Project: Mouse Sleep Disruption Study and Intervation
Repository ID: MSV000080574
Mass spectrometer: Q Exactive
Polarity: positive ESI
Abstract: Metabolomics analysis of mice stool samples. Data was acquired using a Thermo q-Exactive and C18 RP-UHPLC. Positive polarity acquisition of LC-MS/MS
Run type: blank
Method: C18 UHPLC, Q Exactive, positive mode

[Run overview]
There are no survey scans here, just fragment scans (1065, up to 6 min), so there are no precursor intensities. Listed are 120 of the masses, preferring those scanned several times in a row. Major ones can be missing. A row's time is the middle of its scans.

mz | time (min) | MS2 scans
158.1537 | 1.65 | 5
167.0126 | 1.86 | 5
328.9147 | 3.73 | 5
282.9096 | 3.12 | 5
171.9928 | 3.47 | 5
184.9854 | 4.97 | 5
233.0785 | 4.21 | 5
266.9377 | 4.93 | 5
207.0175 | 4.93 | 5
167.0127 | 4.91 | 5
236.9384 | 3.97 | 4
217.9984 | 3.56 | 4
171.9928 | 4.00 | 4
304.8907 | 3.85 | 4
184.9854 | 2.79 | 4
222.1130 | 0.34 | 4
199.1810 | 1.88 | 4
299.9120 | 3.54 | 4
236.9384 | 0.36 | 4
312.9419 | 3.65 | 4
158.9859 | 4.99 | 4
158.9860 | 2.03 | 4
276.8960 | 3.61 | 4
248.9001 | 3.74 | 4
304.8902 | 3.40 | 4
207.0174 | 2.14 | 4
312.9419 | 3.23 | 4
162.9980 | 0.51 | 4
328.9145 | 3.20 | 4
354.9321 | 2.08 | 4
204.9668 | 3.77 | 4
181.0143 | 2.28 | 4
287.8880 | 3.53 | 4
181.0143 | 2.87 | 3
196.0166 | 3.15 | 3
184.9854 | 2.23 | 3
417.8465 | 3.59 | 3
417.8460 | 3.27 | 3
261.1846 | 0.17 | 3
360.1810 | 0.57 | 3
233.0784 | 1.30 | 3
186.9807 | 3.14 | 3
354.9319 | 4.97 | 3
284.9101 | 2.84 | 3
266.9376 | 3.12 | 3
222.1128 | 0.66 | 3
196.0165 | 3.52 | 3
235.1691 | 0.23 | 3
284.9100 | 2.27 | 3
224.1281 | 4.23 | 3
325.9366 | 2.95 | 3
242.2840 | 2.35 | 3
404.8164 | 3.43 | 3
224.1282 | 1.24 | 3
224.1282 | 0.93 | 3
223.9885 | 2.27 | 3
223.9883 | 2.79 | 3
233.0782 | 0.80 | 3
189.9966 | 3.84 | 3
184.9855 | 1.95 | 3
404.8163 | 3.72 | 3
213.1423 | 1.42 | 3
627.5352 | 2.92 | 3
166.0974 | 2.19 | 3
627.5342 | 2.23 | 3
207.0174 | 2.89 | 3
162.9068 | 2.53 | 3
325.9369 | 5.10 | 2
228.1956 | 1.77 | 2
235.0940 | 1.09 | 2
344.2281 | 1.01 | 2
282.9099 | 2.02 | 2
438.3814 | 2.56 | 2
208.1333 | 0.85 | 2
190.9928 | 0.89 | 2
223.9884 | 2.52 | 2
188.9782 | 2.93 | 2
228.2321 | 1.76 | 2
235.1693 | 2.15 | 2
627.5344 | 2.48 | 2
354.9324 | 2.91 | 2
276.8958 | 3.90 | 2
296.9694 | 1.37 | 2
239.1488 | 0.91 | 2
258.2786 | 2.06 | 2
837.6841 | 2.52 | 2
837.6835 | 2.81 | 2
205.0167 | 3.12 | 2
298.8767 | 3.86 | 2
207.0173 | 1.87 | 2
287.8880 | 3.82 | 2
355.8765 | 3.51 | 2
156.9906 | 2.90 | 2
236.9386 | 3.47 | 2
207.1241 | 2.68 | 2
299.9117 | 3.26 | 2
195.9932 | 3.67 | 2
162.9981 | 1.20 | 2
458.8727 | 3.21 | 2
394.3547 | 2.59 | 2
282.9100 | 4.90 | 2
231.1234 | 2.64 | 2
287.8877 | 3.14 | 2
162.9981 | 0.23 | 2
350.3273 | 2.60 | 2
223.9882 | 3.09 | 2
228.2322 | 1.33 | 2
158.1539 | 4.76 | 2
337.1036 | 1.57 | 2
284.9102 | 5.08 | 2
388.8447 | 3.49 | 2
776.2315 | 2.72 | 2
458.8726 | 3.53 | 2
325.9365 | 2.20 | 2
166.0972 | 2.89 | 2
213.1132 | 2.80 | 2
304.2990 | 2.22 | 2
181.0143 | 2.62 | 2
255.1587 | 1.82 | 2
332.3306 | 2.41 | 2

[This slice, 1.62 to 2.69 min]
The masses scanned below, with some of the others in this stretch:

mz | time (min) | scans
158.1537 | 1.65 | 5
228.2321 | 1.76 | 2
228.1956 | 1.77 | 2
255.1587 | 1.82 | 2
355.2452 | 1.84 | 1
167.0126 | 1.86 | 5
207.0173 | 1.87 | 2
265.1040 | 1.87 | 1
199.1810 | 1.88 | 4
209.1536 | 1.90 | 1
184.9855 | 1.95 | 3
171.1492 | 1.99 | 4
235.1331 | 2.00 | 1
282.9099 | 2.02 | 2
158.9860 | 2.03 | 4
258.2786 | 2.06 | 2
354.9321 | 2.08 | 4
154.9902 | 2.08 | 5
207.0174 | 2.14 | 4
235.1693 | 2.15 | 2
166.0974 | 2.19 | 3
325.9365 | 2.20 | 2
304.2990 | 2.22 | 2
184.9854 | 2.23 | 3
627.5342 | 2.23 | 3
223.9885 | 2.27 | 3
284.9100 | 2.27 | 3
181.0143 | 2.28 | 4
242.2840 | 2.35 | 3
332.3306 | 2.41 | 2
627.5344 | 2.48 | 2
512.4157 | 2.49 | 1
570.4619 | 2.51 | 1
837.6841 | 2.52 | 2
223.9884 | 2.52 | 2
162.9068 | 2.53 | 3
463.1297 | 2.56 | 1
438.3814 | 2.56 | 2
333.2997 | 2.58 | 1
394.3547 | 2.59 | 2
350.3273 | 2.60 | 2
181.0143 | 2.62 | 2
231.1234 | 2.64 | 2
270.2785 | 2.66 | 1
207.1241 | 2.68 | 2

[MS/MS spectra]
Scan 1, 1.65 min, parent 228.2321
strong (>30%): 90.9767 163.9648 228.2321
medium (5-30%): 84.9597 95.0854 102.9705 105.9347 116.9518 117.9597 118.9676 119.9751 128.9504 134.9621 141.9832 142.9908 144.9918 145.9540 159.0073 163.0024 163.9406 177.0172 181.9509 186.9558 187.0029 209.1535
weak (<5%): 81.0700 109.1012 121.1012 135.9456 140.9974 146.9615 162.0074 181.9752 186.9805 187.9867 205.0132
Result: Best ion formula, uncertain: C14H30NO+. A better scan would help confirm this. Some main peaks are unassigned, so the spectrum may be mixed.

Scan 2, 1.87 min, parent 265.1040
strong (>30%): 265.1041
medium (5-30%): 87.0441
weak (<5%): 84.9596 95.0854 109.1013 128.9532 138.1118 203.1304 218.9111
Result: Composition C12H18NaO5+; not identified further. Another ion of the same compound would help confirm this.
Peak assignments:
  m/z 87.0441 C4H7O2+
  m/z 95.0854 C7H11+
  m/z 109.1013 C8H13+
  m/z 265.1041 precursor

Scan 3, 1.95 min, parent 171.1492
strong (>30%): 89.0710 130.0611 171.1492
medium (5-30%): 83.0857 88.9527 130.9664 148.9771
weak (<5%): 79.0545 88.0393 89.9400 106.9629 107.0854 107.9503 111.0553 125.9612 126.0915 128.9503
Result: C9H19N2O+; most likely C9H18N2O as [M+H]+. No structure assigned.

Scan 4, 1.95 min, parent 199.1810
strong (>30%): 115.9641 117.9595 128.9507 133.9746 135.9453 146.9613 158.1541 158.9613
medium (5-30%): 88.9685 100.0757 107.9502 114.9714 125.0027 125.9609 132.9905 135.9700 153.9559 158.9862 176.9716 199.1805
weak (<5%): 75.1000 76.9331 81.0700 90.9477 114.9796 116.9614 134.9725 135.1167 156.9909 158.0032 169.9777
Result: Best ion formula, uncertain: C11H23N2O+. The call may need more than this one scan. Some main peaks are unassigned, so the spectrum may be mixed.

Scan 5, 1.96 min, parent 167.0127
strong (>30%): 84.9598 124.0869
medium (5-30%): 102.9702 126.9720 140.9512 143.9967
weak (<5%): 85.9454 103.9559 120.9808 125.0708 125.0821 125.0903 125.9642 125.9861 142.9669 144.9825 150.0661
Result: Reads as inorganic or metal-containing ion.

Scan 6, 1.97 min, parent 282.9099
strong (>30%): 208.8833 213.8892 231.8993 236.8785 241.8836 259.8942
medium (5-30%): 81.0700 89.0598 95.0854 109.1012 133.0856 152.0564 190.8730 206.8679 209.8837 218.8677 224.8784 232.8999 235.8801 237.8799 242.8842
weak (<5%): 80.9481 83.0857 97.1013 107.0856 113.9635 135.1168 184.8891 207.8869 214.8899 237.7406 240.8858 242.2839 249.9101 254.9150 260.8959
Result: Reads as inorganic or metal-containing ion.

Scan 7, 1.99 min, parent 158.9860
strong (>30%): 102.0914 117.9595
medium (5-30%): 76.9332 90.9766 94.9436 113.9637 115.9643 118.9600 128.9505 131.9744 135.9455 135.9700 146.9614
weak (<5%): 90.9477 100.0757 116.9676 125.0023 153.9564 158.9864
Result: Reads as inorganic or metal-containing ion.

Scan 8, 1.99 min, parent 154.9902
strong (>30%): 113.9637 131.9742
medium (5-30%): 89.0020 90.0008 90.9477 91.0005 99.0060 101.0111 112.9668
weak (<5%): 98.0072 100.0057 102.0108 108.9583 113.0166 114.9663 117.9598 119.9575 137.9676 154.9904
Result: Reads as inorganic or metal-containing ion.

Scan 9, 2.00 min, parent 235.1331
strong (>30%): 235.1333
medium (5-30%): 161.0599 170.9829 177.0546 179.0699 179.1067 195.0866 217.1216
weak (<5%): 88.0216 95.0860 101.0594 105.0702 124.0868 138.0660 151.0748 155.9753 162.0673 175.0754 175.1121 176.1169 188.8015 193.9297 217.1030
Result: Composition C14H19O3+; not identified further.
Peak assignments:
  m/z 95.0860 C7H11+
  m/z 101.0594 C5H9O2+
  m/z 105.0702 C8H9+
  m/z 151.0748 C9H11O2+
  m/z 161.0599 C10H9O2+
  m/z 162.0673 C10H10O2+•
  m/z 175.0754 C11H11O2+
  m/z 175.1121 C12H15O+
  m/z 177.0546 C10H9O3+
  m/z 179.0699 C10H11O3+
  m/z 179.1067 C11H15O2+
  m/z 217.1216 C14H17O2+
  m/z 235.1333 precursor
Possible structures for C14H18O3 [M+H]+ (probability):
  0.13 Cc1c(C)c2c(c(C=O)c1O)CCC(C)(C)O2
  0.04 butyl 3-methyl-3-phenyloxirane-2-carboxylate, CCCCOC(=O)C1OC1(C)c1ccccc1
  0.04 CCC(=O)c1ccc2c(c1O)CCC(C)(C)O2
  0.79 none of these

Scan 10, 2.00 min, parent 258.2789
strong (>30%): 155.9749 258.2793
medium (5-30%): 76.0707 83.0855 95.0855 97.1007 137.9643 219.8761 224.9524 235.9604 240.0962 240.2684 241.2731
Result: Best ion formula, uncertain: C16H36NO+. A better scan would help confirm this.

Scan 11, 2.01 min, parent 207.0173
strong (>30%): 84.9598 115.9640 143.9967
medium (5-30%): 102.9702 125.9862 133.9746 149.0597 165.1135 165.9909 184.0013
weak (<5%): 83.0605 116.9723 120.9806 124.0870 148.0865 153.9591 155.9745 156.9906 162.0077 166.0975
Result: Reads as inorganic or metal-containing ion.

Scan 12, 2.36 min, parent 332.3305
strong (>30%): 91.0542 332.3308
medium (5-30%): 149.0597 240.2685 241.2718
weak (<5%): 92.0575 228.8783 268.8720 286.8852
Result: Composition C23H42N+; not identified further.
Peak assignments:
  m/z 91.0542 C7H7+
  m/z 240.2685 C16H34N+
  m/z 332.3308 precursor

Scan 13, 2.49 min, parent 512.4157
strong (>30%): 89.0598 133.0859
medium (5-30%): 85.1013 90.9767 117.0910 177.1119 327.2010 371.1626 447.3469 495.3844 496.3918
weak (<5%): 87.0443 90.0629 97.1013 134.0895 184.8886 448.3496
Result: C26H58NO8+; most likely C26H54O8 as [M+NH4]+. No structure assigned. Likely class: Organooxygen compounds.
Peak assignments:
  m/z 85.1013 C6H13+
  m/z 89.0598 C4H9O2+
  m/z 117.0910 C6H13O2+
  m/z 133.0859 C6H13O3+
  m/z 177.1119 C8H17O4+
  m/z 327.2010 C14H31O8+

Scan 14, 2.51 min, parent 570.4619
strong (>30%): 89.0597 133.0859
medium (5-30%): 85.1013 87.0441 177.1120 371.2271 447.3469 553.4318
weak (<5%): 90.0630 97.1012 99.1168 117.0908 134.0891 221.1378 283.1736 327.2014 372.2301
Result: C29H64NO9+; most likely C29H60O9 as [M+NH4]+. No structure assigned. Likely class: Organooxygen compounds.
Peak assignments:
  m/z 85.1013 C6H13+
  m/z 87.0441 C4H7O2+
  m/z 89.0597 C4H9O2+
  m/z 99.1168 C7H15+
  m/z 117.0908 C6H13O2+
  m/z 133.0859 C6H13O3+
  m/z 177.1120 C8H17O4+
  m/z 371.2271 C16H35O9+
  m/z 553.4318 C29H61O9+
Possible structures for C29H60O9 [M+NH4]+ (probability):
  0.26 CCCCCCCCCCCC(C)OCCOCCOCCOCCOCCOCCOCCOCCO
  0.14 CCCCCCCCCCCCCOCCOCCOCCOCCOCCOCCOCCOCCO
  0.04 CCCCCCCCCCC(CC)OCCOCCOCCOCCOCCOCCOCCOCCO (in silico)
  0.03 CCCCCCC(CCCCCC)OCCOCCOCCOCCOCCOCCOCCOCCO (in silico)
  0.53 none of these

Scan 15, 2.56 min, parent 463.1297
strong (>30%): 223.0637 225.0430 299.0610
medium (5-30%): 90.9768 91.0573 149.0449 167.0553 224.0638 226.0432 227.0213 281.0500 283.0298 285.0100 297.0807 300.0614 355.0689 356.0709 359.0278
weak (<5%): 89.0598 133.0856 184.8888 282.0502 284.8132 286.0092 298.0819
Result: Reads as siloxane background ion.

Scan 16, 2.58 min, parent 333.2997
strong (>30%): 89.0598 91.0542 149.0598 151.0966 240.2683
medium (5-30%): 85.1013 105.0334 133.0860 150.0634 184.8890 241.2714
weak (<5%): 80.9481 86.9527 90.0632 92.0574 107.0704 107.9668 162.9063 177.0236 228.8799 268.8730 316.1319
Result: C19H41O4+; most likely C19H40O4 as [M+H]+. No structure assigned. Likely class: Organooxygen compounds.
Peak assignments:
  m/z 85.1013 C6H13+
  m/z 91.0542 C7H7+
  m/z 151.0966 C6H15O4+
Possible structures for C19H40O4 [M+H]+ (probability):
  0.37 2-[2-(2-tridecoxyethoxy)ethoxy]ethanol, CCCCCCCCCCCCCOCCOCCOCCO
  0.03 2-[2-[2-(11-methyldodecoxy)ethoxy]ethoxy]ethanol, CC(C)CCCCCCCCCCOCCOCCOCCO
  0.60 none of these

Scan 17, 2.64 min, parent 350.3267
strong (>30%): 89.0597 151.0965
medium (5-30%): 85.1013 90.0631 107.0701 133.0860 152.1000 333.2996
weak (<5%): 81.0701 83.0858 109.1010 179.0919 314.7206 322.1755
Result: Appears at about the same time as scan 16, and together they fit one molecule, C19H40O4, as [M+H]+ there and [M+NH4]+ here. That would make the ion C19H44NO4+.
Peak assignments:
  m/z 85.1013 C6H13+
  m/z 107.0701 C4H11O3+
  m/z 151.0965 C6H15O4+
  m/z 333.2996 C19H41O4+
Possible structures for C19H40O4 [M+NH4]+ (probability):
  0.50 2-[2-(2-tridecoxyethoxy)ethoxy]ethanol, CCCCCCCCCCCCCOCCOCCOCCO
  0.09 2-[2-(2-tridecan-2-yloxyethoxy)ethoxy]ethanol, CCCCCCCCCCCC(C)OCCOCCOCCO
  0.41 none of these

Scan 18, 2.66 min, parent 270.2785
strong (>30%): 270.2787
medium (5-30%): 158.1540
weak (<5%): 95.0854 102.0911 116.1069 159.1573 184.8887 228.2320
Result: C17H36NO+; most likely C17H35NO as [M+H]+. No structure assigned.
Peak assignments:
  m/z 102.0911 C5H12NO+
  m/z 116.1069 C6H14NO+
  m/z 158.1540 C9H20NO+
  m/z 270.2787 precursor
Possible structures for C17H35NO [M+H]+ (probability):
  0.14 N-octylnonanamide, CCCCCCCCNC(=O)CCCCCCCC
  0.09 N-(2-ethylhexyl)-3,5,5-trimethylhexanamide, CCCCC(CC)CNC(=O)CC(C)CC(C)(C)C
  0.06 7-methyl-N-octyloctanamide, CCCCCCCCNC(=O)CCCCCC(C)C
  0.71 none of these

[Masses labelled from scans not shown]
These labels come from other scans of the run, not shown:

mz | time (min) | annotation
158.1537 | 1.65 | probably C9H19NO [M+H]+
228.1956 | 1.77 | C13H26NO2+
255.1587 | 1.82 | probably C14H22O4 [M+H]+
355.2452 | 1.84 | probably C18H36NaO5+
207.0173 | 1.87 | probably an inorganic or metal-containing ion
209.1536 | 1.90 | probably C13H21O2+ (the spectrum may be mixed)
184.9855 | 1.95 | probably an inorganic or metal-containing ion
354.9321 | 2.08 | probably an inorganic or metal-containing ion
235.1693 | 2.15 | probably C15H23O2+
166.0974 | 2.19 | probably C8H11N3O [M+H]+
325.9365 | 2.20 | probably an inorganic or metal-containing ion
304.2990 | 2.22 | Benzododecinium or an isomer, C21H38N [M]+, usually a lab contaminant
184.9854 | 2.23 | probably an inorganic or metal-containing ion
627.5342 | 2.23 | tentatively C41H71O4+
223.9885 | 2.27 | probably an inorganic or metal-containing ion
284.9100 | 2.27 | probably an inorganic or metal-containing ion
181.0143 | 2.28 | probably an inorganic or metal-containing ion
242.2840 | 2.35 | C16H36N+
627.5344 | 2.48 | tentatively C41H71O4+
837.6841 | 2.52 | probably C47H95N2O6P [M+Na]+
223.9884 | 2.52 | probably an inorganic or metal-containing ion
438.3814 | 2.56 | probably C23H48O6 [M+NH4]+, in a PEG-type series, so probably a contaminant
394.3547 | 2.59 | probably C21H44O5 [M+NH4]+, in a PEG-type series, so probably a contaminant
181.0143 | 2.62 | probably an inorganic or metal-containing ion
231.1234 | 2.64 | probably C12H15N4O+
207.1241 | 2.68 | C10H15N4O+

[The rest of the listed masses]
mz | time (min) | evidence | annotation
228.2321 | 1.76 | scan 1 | tentatively C14H30NO+ (the spectrum may be mixed)
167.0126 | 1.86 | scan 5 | probably an inorganic or metal-containing ion
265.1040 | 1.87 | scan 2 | probably C12H18NaO5+
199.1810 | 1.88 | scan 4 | tentatively C11H23N2O+ (the spectrum may be mixed)
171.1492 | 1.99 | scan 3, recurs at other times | probably C9H18N2O [M+H]+ (perhaps background, or a peak's tail)
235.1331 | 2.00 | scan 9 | C14H19O3+
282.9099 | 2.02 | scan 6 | probably an inorganic or metal-containing ion
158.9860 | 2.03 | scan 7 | probably an inorganic or metal-containing ion
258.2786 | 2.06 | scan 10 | tentatively C16H36NO+
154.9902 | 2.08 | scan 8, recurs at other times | probably an inorganic or metal-containing ion (perhaps background, or a peak's tail)
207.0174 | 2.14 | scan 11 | probably an inorganic or metal-containing ion
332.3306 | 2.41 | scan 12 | C23H42N+
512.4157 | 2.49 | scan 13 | probably C26H54O8 [M+NH4]+, in a PEG-type series, so probably a contaminant
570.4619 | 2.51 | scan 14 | probably C29H60O9 [M+NH4]+, in a PEG-type series, so probably a contaminant
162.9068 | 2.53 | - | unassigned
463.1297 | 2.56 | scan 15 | probably a siloxane background ion
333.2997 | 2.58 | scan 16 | probably C19H40O4 [M+H]+
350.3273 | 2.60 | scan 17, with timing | probably [M+NH4]+ of the molecule that gives 333.2997 (C19H40O4)
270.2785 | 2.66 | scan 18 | probably C17H35NO [M+H]+

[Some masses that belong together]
- At 2.58 min, 2 masses probably come from one molecule, C19H40O4: 333.2997 [M+H]+ and 350.3273 [M+NH4]+.